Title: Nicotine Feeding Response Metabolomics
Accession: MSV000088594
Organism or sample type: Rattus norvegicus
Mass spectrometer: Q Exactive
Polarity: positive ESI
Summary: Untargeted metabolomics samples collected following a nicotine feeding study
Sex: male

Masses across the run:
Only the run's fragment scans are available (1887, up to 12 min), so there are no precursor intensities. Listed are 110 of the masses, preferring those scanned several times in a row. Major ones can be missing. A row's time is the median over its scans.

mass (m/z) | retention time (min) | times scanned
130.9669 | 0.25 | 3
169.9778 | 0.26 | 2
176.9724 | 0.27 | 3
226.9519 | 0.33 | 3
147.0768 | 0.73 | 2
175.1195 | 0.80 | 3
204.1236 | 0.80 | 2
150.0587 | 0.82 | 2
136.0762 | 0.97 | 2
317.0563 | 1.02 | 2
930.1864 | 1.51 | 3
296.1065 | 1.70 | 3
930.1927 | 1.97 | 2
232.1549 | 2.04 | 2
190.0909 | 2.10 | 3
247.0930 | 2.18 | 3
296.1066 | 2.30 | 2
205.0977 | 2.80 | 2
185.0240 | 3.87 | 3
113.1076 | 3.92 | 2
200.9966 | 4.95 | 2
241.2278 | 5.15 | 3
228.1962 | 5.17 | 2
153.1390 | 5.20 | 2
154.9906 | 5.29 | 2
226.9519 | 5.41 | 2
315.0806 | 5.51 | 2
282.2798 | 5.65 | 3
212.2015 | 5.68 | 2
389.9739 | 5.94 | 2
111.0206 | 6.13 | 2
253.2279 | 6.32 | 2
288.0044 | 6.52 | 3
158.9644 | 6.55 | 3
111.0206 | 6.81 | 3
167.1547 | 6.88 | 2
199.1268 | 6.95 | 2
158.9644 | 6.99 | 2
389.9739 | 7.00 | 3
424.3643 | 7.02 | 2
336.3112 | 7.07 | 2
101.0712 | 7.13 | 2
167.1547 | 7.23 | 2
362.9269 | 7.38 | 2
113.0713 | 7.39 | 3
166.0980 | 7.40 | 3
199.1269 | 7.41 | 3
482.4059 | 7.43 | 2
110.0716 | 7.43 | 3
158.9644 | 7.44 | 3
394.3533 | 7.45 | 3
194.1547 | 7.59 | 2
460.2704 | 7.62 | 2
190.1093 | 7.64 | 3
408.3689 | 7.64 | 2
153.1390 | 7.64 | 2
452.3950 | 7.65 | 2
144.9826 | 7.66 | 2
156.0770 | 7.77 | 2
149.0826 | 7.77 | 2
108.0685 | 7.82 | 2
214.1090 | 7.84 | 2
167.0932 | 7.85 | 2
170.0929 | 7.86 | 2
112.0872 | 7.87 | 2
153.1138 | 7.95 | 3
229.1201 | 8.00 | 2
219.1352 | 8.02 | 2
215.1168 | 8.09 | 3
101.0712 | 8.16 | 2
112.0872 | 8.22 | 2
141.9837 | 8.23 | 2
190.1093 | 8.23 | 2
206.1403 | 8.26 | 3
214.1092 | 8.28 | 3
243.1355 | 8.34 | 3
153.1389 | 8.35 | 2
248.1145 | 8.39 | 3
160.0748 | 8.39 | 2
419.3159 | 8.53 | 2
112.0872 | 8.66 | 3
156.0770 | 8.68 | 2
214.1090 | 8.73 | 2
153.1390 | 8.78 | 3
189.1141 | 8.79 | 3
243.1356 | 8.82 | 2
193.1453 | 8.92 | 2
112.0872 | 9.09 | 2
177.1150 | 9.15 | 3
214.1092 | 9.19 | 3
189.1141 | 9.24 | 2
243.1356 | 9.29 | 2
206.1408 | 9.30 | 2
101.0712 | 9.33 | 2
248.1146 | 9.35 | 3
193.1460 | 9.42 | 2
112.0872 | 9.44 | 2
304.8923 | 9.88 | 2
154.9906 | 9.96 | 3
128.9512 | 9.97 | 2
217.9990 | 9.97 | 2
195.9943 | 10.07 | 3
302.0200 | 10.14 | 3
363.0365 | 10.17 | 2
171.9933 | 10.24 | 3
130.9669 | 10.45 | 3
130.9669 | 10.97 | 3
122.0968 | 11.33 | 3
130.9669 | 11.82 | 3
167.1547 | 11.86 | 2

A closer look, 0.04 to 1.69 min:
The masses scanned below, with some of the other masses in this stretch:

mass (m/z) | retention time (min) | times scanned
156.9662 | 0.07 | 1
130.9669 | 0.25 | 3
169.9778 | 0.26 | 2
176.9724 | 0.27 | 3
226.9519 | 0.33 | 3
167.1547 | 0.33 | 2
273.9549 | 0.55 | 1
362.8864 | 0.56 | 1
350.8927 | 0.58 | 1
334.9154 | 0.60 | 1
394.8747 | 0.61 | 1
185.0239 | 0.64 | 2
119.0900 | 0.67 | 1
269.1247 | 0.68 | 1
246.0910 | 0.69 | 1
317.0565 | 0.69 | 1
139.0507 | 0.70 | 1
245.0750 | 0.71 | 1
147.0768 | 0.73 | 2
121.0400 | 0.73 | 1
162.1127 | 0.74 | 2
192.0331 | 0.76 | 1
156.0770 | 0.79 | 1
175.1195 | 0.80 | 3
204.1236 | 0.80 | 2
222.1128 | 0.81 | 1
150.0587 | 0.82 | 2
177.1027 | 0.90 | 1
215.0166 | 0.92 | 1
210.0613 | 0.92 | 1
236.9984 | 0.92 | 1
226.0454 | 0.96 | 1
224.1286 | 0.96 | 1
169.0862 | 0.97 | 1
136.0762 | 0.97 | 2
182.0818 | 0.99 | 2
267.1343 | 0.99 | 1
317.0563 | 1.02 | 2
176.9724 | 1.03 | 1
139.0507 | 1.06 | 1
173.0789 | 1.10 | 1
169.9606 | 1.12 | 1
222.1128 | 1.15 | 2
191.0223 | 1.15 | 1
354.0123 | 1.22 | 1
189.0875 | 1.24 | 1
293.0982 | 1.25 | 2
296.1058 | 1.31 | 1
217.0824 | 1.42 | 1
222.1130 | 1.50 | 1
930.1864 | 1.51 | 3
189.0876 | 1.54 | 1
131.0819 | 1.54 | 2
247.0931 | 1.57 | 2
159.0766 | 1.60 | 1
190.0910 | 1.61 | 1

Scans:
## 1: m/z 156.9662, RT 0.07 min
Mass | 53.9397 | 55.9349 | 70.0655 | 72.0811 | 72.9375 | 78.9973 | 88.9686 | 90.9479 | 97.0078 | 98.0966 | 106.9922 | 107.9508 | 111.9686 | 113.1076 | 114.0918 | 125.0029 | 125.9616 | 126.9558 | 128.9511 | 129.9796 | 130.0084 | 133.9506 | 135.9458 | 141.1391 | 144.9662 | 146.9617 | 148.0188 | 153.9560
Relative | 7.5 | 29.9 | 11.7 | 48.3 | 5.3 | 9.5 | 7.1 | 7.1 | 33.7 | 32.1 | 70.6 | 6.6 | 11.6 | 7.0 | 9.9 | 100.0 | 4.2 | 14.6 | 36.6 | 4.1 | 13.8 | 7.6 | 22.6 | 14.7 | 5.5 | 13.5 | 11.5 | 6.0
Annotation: Likely inorganic or metal-containing ion. Estimated probability 0.80.

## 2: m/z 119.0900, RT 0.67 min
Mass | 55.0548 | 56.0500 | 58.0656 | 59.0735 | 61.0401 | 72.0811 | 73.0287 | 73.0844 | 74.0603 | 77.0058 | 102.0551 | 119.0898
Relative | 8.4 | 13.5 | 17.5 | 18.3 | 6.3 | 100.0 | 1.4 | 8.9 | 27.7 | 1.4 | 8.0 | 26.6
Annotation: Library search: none. Formula: undetermined.

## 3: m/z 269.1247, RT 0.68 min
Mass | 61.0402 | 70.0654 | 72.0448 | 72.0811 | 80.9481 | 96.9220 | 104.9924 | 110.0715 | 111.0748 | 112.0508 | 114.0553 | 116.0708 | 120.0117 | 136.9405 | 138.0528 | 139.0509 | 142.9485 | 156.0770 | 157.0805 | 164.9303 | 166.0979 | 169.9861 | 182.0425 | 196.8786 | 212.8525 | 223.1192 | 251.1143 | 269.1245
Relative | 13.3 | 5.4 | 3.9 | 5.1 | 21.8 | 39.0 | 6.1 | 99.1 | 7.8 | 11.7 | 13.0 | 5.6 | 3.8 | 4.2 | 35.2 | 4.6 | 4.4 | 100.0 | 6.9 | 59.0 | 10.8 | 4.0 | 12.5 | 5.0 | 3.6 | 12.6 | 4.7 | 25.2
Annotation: [M+H]+ of C11H16N4O4; a weak lead is N-Acetyl-L-carnosine, CC(=O)NCCC(=O)NC(Cc1cnc[nH]1)C(=O)O or something close to it. Estimated probability 0.58. Likely class: Carboxylic acids and derivatives.
Assigned peaks: 269.1245: precursor; 251.1143: C11H15N4O3+ loss of H2O; 223.1192: C10H15N4O2+ loss of CH2O2; 166.0979: C8H12N3O+; 156.0770: C6H10N3O2+; 139.0509: C6H7N2O2+; 116.0708: C5H10NO2+; 114.0553: C5H8NO2+; 112.0508: C4H6N3O+; 110.0715: C5H8N3+; 72.0811: C4H10N+; 70.0654: C4H8N+
Possible structures for C11H16N4O4 [M+H]+ (probability): N-Acetyl-L-carnosine, CC(=O)NCCC(=O)NC(Cc1cnc[nH]1)C(=O)O, p=0.34; Hydroxyprolyl-Histidine, O=C(O)C(Cc1cnc[nH]1)NC(=O)C1CC(O)CN1, p=0.08; NC(C=O)CCC(=O)NC(Cc1cnc[nH]1)C(=O)O (in silico), p=0.03; none of these, p=0.55

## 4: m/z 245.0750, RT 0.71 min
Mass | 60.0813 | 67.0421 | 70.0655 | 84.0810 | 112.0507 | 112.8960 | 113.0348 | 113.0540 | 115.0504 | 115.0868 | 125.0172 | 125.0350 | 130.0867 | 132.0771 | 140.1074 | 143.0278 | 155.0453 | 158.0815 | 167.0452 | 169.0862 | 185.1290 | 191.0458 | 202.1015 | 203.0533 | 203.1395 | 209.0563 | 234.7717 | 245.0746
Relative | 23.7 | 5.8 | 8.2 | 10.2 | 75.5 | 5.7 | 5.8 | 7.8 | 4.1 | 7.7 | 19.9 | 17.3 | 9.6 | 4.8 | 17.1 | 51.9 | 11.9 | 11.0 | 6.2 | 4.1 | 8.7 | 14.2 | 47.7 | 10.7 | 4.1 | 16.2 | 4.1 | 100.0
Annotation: Ion formula C7H14N2NaO6+; adduct and structure open. Estimated probability 0.94. Likely class: Organooxygen compounds. This ion alone may not settle the call.
Assigned peaks: 245.0746: precursor; 203.0533: C6H12NaO6+ loss of CH2N2; 167.0452: C7H7N2O3+; 158.0815: C7H12NO3+ loss of H2NNaO3; 155.0453: C6H7N2O3+; 130.0867: C6H12NO2+; 125.0350: C5H5N2O2+; 115.0868: C5H11N2O+; 115.0504: C4H7N2O2+; 113.0348: C4H5N2O2+; 84.0810: C5H10N+; 70.0655: C4H8N+; 60.0813: C3H10N+

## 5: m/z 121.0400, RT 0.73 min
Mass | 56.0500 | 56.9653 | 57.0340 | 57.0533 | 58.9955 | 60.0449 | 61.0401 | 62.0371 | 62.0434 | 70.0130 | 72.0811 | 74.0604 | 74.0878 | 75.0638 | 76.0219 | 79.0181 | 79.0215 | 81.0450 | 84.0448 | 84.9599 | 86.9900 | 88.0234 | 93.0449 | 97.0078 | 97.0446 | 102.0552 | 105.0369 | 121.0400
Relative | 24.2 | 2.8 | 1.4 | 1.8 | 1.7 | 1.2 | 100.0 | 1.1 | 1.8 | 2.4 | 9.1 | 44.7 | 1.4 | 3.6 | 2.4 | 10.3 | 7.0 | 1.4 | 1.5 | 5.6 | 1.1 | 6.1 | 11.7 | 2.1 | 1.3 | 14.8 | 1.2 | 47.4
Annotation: Tentative composition C6H5N2O+.

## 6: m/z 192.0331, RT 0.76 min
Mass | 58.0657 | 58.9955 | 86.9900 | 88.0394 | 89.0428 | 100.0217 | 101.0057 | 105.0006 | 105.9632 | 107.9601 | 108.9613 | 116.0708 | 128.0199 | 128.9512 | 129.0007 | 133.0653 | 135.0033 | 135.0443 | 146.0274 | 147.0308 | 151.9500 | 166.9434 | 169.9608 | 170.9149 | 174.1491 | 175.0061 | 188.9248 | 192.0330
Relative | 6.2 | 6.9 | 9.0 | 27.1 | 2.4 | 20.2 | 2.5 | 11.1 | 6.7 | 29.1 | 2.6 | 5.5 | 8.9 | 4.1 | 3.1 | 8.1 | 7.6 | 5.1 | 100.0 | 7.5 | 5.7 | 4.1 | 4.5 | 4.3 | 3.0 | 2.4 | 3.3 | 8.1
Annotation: C6H10NO4S+; most likely C6H9NO4S as [M+H]+. No structure assigned. Estimated probability 0.97. Likely class: Carboxylic acids and derivatives.
Assigned peaks: 192.0330: precursor; 146.0274: C5H8NO2S+ loss of CH2O2; 116.0708: C5H10NO2+ loss of CO2S; 105.0006: C3H5O2S+ loss of C3H5NO2; 100.0217: C4H6NS+ loss of C2H4O4; 88.0394: C3H6NO2+; 86.9900: C3H3OS+; 58.9955: C2H3S+; 58.0657: C3H8N+
Possible structures for C6H9NO4S [M+H]+ (probability): 2-methyl-1,3-thiazolidine-2,4-dicarboxylic acid, CC1(C(=O)O)NC(C(=O)O)CS1, p=0.49; 2-(carboxymethyl)-1,3-thiazolidine-4-carboxylic acid, O=C(O)CC1NC(C(=O)O)CS1, p=0.10; 2-methyl-1,3-thiazolidine-2,5-dicarboxylic acid, CC1(C(=O)O)NCC(C(=O)O)S1, p=0.05; thiomorpholine-2,5-dicarboxylic acid, O=C(O)C1CSC(C(=O)O)CN1, p=0.05; none of these, p=0.31

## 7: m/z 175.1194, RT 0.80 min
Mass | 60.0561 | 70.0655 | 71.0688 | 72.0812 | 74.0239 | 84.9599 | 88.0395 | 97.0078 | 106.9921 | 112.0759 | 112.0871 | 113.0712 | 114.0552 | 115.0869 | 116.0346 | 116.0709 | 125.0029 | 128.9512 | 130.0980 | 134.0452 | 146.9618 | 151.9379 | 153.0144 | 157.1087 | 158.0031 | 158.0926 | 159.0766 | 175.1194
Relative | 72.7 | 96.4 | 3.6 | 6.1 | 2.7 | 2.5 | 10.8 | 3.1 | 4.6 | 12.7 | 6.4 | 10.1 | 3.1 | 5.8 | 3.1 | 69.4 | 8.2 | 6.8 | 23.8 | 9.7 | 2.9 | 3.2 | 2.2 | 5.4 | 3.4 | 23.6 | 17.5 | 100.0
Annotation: C6H14N4O2, [M+H]+: Arginine or an isomer (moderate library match). N=C(N)NCCCC(N)C(=O)O. Compound class: Organic acids and derivatives / Carboxylic acids and derivatives.
Assigned peaks: 175.1194: precursor; 158.0926: C6H12N3O2+ loss of NH3; 157.1087: C6H13N4O+ loss of H2O; 130.0980: C5H12N3O+ loss of CH3NO; 116.0709: C5H10NO2+ loss of CH5N3; 115.0869: C5H11N2O+ loss of CH4N2O; 113.0712: C5H9N2O+ loss of CH6N2O; 112.0871: C5H10N3+ loss of CH5NO2; 72.0812: C4H10N+; 70.0655: C4H8N+

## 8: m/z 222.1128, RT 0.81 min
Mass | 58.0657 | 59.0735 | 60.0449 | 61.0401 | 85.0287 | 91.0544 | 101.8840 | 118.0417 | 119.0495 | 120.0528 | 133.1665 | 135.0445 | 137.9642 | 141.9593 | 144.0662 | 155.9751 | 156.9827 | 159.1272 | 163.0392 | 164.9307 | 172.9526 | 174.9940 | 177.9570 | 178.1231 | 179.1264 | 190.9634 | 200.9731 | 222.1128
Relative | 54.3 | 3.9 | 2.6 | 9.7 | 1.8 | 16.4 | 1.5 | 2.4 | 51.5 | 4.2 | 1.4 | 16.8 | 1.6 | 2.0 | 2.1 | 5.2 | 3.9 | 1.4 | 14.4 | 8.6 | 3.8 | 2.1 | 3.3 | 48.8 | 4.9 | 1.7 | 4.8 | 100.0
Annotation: Ion formula C12H16NO3+; adduct and structure open. Estimated probability 1.00.
Assigned peaks: 222.1128: precursor; 178.1231: C11H16NO+ loss of CO2; 163.0392: C9H7O3+ loss of C3H9N; 135.0445: C8H7O2+ loss of C4H9NO; 119.0495: C8H7O+; 91.0544: C7H7+; 60.0449: C2H6NO+; 58.0657: C3H8N+
Possible structures for C12H16NO3 [M]+ (probability): C[N+](C)(C)CC(=O)c1ccc(C(=O)O)cc1 (in silico), p=0.09; C[N+](C)(C)C(C(=O)O)C(=O)c1ccccc1 (in silico), p=0.07; none of these, p=0.84

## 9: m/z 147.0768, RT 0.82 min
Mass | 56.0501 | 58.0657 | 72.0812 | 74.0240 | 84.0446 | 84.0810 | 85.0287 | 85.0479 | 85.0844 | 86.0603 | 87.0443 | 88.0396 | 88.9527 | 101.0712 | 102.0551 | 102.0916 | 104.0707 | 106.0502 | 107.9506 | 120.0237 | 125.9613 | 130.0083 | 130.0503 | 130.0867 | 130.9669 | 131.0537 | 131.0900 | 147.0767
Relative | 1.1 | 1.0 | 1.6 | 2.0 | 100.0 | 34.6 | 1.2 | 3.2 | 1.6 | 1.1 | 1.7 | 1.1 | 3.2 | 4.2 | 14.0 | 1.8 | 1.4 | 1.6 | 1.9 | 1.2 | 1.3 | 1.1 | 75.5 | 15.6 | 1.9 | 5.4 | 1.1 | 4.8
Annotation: Level 2: Glutamine | C5H10N2O3 | [M+H]+ | N=C(O)CCC(N)C(=O)O. Compound class: Organic acids and derivatives / Carboxylic acids and derivatives.
Assigned peaks: 147.0767: precursor; 130.0503: C5H8NO3+ loss of NH3; 102.0551: C4H8NO2+ loss of CH3NO; 101.0712: C4H9N2O+ loss of CH2O2; 85.0287: C4H5O2+ loss of CH6N2O; 84.0446: C4H6NO+ loss of CH5NO2; 56.0501: C3H6N+ loss of C2H5NO3

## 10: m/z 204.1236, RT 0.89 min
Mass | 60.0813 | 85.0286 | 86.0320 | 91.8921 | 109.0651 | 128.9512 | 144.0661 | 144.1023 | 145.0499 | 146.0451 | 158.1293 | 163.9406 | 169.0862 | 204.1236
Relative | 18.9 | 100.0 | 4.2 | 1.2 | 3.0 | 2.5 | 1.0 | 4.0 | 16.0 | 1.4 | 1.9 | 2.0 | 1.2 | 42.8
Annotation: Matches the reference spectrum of Acetylcarnitine. Formula C9H18NO4, ion [M]+, structure CC(=O)OC(CC(=O)O)C[N+](C)(C)C. Belongs to Lipids and lipid-like molecules / Fatty Acyls.
Assigned peaks: 204.1236: precursor; 145.0499: C6H9O4+ (piece *CC(CC(=O)O)OC(C)=O); 144.1023: C7H14NO2+ loss of C2H4O2; 85.0286: C4H5O2+ acylcarnitine marker; 60.0813: C3H10N+ protonated trimethylamine

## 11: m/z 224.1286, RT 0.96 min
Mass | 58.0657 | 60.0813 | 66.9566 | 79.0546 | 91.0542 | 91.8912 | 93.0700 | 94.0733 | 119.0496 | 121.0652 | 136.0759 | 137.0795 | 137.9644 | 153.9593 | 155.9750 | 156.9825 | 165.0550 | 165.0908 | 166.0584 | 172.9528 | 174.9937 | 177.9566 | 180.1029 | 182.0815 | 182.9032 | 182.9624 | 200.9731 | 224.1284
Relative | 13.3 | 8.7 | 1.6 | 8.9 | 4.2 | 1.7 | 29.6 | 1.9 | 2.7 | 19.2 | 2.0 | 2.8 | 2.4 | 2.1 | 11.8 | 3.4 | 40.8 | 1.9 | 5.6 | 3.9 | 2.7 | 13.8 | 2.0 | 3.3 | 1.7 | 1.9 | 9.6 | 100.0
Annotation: Ion formula C12H18NO3+; adduct and structure open. Estimated probability 1.00.
Assigned peaks: 224.1284: precursor; 182.0815: C9H12NO3+ loss of C3H6; 180.1029: C10H14NO2+ loss of C2H4O; 165.0908: C10H13O2+ loss of C2H5NO; 165.0550: C9H9O3+ loss of C3H9N; 136.0759: C8H10NO+ loss of C4H8O2; 121.0652: C8H9O+; 119.0496: C8H7O+; 93.0700: C7H9+; 91.0542: C7H7+; 79.0546: C6H7+; 60.0813: C3H10N+; 58.0657: C3H8N+

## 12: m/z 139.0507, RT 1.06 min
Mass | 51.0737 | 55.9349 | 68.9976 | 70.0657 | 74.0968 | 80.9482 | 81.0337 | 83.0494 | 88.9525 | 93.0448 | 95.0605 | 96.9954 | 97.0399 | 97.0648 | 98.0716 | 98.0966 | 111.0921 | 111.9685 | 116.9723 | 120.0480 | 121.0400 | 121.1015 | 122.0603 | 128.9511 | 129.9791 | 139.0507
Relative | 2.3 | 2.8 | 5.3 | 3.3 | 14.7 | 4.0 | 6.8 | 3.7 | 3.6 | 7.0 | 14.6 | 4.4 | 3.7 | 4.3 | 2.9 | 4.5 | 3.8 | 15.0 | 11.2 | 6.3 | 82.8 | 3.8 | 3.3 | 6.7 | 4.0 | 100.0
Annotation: C6H7N2O2+; most likely C6H6N2O2 as [M+H]+. No structure assigned. Estimated probability 0.95.
Assigned peaks: 139.0507: precursor; 121.0400: C6H5N2O+ loss of H2O; 97.0399: C4H5N2O+ loss of C2H2O; 95.0605: C5H7N2+ loss of CO2; 93.0448: C5H5N2+ loss of CH2O2; 83.0494: C5H7O+ loss of CN2O; 81.0337: C5H5O+ loss of CH2N2O; 68.9976: C3HO2+ loss of C3H6N2
Possible structures for C6H6N2O2 [M+H]+ (probability): Urocanic acid, O=C(O)C=Cc1cnc[nH]1, p=0.27; 2-methanimidoyl-1H-pyrrole-3-carboxylic acid, N=Cc1[nH]ccc1C(=O)O, p=0.04; none of these, p=0.69

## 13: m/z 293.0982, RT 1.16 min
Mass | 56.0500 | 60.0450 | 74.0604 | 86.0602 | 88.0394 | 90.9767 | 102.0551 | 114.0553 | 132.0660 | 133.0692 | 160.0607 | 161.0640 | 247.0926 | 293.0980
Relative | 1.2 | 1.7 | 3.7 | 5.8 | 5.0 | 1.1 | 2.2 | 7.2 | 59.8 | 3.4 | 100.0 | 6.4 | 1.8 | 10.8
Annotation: C10H16N2O8, seen as [M+H]+. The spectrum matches EDTA, O=C(O)CN(CCN(CC(=O)O)CC(=O)O)CC(=O)O (MSI level 2). (Organic acids and derivatives > Carboxylic acids and derivatives).
Assigned peaks: 293.0980: precursor; 247.0926: C9H15N2O6+ loss of CH2O2; 160.0607: C6H10NO4+ (piece *CCN(CC(=O)O)CC(=O)O); 132.0660: C5H10NO3+; 114.0553: C5H8NO2+; 102.0551: C4H8NO2+; 88.0394: C3H6NO2+; 86.0602: C4H8NO+; 74.0604: C3H8NO+; 60.0450: C2H6NO+; 56.0500: C3H6N+

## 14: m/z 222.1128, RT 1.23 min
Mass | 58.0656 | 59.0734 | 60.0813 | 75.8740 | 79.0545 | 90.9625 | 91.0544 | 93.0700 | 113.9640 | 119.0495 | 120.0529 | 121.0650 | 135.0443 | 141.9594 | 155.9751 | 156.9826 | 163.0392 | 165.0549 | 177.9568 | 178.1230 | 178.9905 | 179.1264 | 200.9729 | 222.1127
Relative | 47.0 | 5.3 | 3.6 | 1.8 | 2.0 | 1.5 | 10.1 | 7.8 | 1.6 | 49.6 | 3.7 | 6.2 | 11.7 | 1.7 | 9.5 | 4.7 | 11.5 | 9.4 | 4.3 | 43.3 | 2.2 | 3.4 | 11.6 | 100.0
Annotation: Ion formula C12H16NO3+; adduct and structure open. Estimated probability 1.00.
Assigned peaks: 222.1127: precursor; 178.1230: C11H16NO+ loss of CO2; 165.0549: C9H9O3+ loss of C3H7N; 163.0392: C9H7O3+ loss of C3H9N; 135.0443: C8H7O2+ loss of C4H9NO; 121.0650: C8H9O+; 119.0495: C8H7O+; 93.0700: C7H9+; 91.0544: C7H7+; 79.0545: C6H7+; 60.0813: C3H10N+; 58.0656: C3H8N+

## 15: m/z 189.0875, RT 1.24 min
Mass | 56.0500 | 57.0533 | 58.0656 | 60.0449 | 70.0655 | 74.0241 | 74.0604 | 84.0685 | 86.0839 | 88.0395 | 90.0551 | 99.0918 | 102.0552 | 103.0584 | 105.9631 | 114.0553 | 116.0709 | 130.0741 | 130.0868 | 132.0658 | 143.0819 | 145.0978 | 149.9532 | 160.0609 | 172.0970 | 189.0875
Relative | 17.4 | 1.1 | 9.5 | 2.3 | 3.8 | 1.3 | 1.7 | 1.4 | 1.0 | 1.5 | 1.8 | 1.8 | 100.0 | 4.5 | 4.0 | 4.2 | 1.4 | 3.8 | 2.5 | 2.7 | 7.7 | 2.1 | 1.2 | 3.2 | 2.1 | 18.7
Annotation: Ion formula C7H13N2O4+; adduct and structure open. Estimated probability 1.00. Likely class: Carboxylic acids and derivatives. May be an in-source fragment.
Assigned peaks: 189.0875: precursor; 143.0819: C6H11N2O2+ loss of CH2O2; 114.0553: C5H8NO2+ loss of C2H5NO2; 102.0552: C4H8NO2+ loss of C3H5NO2; 58.0656: C3H8N+; 56.0500: C3H6N+

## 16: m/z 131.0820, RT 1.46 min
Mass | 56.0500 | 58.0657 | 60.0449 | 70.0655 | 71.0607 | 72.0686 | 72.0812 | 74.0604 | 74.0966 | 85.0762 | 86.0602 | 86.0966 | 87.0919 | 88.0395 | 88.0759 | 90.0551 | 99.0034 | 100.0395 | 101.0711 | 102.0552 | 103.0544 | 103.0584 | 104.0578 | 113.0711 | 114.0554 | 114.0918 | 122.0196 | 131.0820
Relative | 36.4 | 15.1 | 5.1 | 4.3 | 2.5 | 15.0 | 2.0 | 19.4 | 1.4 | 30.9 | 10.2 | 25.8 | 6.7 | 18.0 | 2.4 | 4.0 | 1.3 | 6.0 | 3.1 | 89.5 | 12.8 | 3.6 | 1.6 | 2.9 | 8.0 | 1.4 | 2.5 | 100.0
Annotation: C5H11N2O2+; most likely C5H10N2O2 as [M+H]+. No structure assigned. Estimated probability 0.87.
Assigned peaks: 131.0820: precursor; 114.0554: C5H8NO2+ loss of NH3; 102.0552: C4H8NO2+ loss of CH3N; 100.0395: C4H6NO2+ loss of CH5N; 90.0551: C3H8NO2+ loss of C2H3N; 88.0395: C3H6NO2+ loss of C2H5N; 87.0919: C4H11N2+ loss of CO2; 86.0602: C4H8NO+ loss of CH3NO; 85.0762: C4H9N2+ loss of CH2O2; 74.0604: C3H8NO+ loss of C2H3NO; 70.0655: C4H8N+ loss of CH3NO2; 60.0449: C2H6NO+ loss of C3H5NO; 58.0657: C3H8N+ loss of C2H3NO2; 56.0500: C3H6N+ loss of C2H5NO2
Possible structures for C5H10N2O2 [M+H]+ (probability): 2-imidazolidin-1-ylacetic acid, O=C(O)CN1CCNC1, p=0.26; none of these, p=0.74

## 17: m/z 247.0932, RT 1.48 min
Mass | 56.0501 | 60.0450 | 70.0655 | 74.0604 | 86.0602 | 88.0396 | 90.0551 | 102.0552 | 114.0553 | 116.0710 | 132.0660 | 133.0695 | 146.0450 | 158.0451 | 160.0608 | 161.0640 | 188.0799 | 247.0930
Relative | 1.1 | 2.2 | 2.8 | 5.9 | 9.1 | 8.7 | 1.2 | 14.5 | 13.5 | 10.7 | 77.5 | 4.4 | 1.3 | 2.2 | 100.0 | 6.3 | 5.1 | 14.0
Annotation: Ion formula C9H15N2O6+; adduct and structure open. Estimated probability 1.00. Likely class: Carboxylic acids and derivatives.
Assigned peaks: 247.0930: precursor; 160.0608: C6H10NO4+ loss of C3H5NO2; 132.0660: C5H10NO3+; 116.0710: C5H10NO2+; 114.0553: C5H8NO2+; 102.0552: C4H8NO2+; 88.0396: C3H6NO2+; 86.0602: C4H8NO+; 74.0604: C3H8NO+
Possible structures (probability): O=C(O)CN(CO)CCN(CC(=O)O)CC(=O)O as [M+H-H2O]+, p=0.17; C=[N+](CCN(CC(=O)O)CC(=O)O)CC(=O)O as [M]+, p=0.06; none of these, p=0.77

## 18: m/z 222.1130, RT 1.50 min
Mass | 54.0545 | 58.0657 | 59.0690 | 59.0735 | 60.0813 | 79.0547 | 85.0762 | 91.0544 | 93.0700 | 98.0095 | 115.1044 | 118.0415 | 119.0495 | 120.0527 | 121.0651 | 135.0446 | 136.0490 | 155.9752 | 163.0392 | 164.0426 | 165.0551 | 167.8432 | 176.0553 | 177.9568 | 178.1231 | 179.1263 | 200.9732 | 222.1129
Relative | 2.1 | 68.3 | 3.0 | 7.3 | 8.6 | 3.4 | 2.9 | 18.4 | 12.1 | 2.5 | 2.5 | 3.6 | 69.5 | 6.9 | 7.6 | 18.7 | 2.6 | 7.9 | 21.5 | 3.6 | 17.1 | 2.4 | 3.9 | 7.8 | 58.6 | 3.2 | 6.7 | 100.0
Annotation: Ion formula C12H16NO3+; adduct and structure open. Estimated probability 1.00.
Assigned peaks: 222.1129: precursor; 178.1231: C11H16NO+ loss of CO2; 165.0551: C9H9O3+ loss of C3H7N; 163.0392: C9H7O3+ loss of C3H9N; 135.0446: C8H7O2+ loss of C4H9NO; 121.0651: C8H9O+; 119.0495: C8H7O+; 93.0700: C7H9+; 91.0544: C7H7+; 79.0547: C6H7+; 60.0813: C3H10N+; 58.0657: C3H8N+

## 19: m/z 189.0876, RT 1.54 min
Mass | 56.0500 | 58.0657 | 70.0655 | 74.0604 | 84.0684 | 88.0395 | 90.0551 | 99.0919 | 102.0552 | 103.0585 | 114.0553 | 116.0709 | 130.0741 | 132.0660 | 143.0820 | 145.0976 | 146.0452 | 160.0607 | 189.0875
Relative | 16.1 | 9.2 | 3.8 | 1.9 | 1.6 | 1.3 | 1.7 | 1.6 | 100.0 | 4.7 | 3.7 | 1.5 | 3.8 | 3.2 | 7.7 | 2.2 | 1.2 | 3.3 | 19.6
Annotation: Ion formula C7H13N2O4+; adduct and structure open. Estimated probability 1.00. Likely class: Carboxylic acids and derivatives. May be an in-source fragment.
Assigned peaks: 189.0875: precursor; 143.0820: C6H11N2O2+ loss of CH2O2; 102.0552: C4H8NO2+ loss of C3H5NO2; 58.0657: C3H8N+; 56.0500: C3H6N+

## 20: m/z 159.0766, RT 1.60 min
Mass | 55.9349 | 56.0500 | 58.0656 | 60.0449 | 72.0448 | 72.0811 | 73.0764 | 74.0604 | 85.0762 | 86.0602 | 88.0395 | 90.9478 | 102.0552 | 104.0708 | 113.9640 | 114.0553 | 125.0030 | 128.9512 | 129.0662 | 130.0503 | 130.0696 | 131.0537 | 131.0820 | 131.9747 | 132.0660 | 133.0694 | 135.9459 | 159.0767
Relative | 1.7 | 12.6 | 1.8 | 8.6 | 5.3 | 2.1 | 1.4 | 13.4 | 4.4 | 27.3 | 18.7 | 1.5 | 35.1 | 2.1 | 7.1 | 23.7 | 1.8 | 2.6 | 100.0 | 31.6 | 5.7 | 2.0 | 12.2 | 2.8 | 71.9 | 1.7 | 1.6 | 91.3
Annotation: Ion formula C6H11N2O3+; adduct and structure open. Estimated probability 0.97. Likely class: Carboxylic acids and derivatives.
Assigned peaks: 159.0767: precursor; 132.0660: C5H10NO3+ loss of HCN; 131.0820: C5H11N2O2+ loss of CO; 130.0503: C5H8NO3+ loss of CH3N; 129.0662: C5H9N2O2+ loss of CH2O; 114.0553: C5H8NO2+ loss of CH3NO; 102.0552: C4H8NO2+ loss of C2H3NO; 88.0395: C3H6NO2+ loss of C3H5NO; 86.0602: C4H8NO+ loss of C2H3NO2; 85.0762: C4H9N2+ loss of C2H2O3; 74.0604: C3H8NO+ loss of C3H3NO2; 72.0448: C3H6NO+ loss of C3H5NO2; 60.0449: C2H6NO+ loss of C4H5NO2; 56.0500: C3H6N+
Possible structures for C6H10N2O3 [M+H]+ (probability): 2-[cyanomethyl(2-hydroxyethyl)amino]acetic acid, N#CCN(CCO)CC(=O)O, p=0.20; none of these, p=0.80

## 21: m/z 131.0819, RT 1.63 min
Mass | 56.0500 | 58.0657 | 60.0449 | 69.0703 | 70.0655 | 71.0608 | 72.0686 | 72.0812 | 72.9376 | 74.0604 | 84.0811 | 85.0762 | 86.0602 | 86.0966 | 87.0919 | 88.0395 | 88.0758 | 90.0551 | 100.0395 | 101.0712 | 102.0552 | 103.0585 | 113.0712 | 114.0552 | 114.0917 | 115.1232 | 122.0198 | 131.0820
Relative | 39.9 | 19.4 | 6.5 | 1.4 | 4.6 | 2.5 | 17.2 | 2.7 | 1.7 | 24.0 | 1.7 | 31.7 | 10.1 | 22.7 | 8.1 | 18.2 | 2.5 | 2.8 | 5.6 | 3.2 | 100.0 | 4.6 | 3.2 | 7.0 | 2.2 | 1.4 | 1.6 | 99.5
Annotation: C5H11N2O2+; most likely C5H10N2O2 as [M+H]+. No structure assigned. Estimated probability 0.88.
Assigned peaks: 131.0820: precursor; 114.0552: C5H8NO2+ loss of NH3; 102.0552: C4H8NO2+ loss of CH3N; 100.0395: C4H6NO2+ loss of CH5N; 88.0395: C3H6NO2+ loss of C2H5N; 87.0919: C4H11N2+ loss of CO2; 86.0602: C4H8NO+ loss of CH3NO; 85.0762: C4H9N2+ loss of CH2O2; 74.0604: C3H8NO+ loss of C2H3NO; 70.0655: C4H8N+ loss of CH3NO2; 60.0449: C2H6NO+ loss of C3H5NO; 58.0657: C3H8N+ loss of C2H3NO2; 56.0500: C3H6N+ loss of C2H5NO2
Possible structures for C5H10N2O2 [M+H]+ (probability): 2-imidazolidin-1-ylacetic acid, O=C(O)CN1CCNC1, p=0.26; none of these, p=0.74

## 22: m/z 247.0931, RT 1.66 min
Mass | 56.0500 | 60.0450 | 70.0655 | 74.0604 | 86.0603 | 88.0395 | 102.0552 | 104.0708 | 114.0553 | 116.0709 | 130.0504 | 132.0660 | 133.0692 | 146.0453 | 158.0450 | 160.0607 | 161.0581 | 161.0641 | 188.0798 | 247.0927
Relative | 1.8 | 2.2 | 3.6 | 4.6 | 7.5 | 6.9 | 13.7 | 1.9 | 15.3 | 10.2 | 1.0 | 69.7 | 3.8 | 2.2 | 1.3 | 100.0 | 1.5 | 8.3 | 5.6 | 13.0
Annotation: Ion formula C9H15N2O6+; adduct and structure open. Estimated probability 1.00. Likely class: Carboxylic acids and derivatives.
Assigned peaks: 247.0927: precursor; 160.0607: C6H10NO4+ loss of C3H5NO2; 132.0660: C5H10NO3+; 116.0709: C5H10NO2+; 114.0553: C5H8NO2+; 102.0552: C4H8NO2+; 88.0395: C3H6NO2+; 86.0603: C4H8NO+; 74.0604: C3H8NO+
Possible structures (probability): O=C(O)CN(CO)CCN(CC(=O)O)CC(=O)O as [M+H-H2O]+, p=0.17; C=[N+](CCN(CC(=O)O)CC(=O)O)CC(=O)O as [M]+, p=0.06; none of these, p=0.77

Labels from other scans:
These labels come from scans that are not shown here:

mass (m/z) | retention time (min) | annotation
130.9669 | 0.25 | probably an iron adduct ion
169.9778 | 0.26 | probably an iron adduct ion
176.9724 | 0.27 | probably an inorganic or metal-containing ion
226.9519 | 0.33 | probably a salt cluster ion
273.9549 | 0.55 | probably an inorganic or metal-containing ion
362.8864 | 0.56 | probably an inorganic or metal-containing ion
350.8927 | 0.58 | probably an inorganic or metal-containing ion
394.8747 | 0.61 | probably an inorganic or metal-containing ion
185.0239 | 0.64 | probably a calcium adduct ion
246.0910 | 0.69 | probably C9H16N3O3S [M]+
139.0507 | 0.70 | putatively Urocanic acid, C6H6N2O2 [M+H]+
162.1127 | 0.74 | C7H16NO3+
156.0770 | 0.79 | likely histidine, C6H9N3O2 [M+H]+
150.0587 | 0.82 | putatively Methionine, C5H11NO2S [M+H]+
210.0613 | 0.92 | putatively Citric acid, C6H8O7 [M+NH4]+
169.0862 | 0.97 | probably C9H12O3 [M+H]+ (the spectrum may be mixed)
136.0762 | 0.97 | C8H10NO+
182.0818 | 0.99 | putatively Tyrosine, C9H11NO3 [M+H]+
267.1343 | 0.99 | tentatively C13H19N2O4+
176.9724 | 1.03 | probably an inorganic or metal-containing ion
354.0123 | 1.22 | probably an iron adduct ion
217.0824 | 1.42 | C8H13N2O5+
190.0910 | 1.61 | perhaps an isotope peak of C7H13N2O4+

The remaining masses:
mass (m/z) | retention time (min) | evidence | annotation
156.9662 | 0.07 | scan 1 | probably an inorganic or metal-containing ion
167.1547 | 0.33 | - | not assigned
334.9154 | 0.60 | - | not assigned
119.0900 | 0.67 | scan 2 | not assigned
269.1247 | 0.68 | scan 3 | tentatively N-Acetyl-L-carnosine or an isomer, C11H16N4O4 [M+H]+
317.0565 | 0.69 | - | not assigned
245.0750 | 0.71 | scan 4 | probably C7H14N2NaO6+
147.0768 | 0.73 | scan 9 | putatively Glutamine, C5H10N2O3 [M+H]+
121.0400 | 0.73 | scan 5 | tentatively C6H5N2O+
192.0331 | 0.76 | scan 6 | probably C6H9NO4S [M+H]+
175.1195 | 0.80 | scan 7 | tentatively Arginine or an isomer, C6H14N4O2 [M+H]+
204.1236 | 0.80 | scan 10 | putatively Acetylcarnitine, C9H18NO4 [M]+
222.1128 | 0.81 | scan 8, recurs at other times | C12H16NO3+ (perhaps background, or a peak's tail)
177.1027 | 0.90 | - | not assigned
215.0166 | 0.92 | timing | probably [M+Na]+ of the molecule that gives 210.0613 (putatively Citric acid)
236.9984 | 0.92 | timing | probably [M+2Na-H]+ of the molecule that gives 210.0613 (putatively Citric acid)
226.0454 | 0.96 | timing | probably [M+2Na-H]+ of the molecule that gives 182.0818 (putatively Tyrosine)
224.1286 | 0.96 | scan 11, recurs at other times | C12H18NO3+ (perhaps background, or a peak's tail)
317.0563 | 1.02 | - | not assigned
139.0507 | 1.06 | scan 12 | probably C6H6N2O2 [M+H]+
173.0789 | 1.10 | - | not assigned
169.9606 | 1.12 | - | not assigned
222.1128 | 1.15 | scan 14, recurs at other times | C12H16NO3+ (perhaps background, or a peak's tail)
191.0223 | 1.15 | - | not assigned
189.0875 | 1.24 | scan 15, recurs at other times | C7H13N2O4+ (perhaps background, or a peak's tail)
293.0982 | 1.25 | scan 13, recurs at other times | putatively EDTA, C10H16N2O8 [M+H]+, usually a lab contaminant (perhaps background, or a peak's tail)
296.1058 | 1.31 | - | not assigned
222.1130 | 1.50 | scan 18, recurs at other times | C12H16NO3+ (perhaps background, or a peak's tail)
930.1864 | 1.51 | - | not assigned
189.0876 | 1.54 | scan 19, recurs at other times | C7H13N2O4+ (perhaps background, or a peak's tail)
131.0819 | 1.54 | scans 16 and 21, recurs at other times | probably C5H10N2O2 [M+H]+ (perhaps background, or a peak's tail)
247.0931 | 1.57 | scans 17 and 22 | C9H15N2O6+
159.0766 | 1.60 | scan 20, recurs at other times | C6H11N2O3+ (perhaps background, or a peak's tail)

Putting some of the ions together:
- At 0.92 min, 3 masses probably come from one molecule, putatively Citric acid (C6H8O7): 210.0613 [M+NH4]+, 215.0166 [M+Na]+ and 236.9984 [M+2Na-H]+.
- At 0.99 min, 2 masses probably come from one molecule, putatively Tyrosine (C9H11NO3): 182.0818 [M+H]+ and 226.0454 [M+2Na-H]+.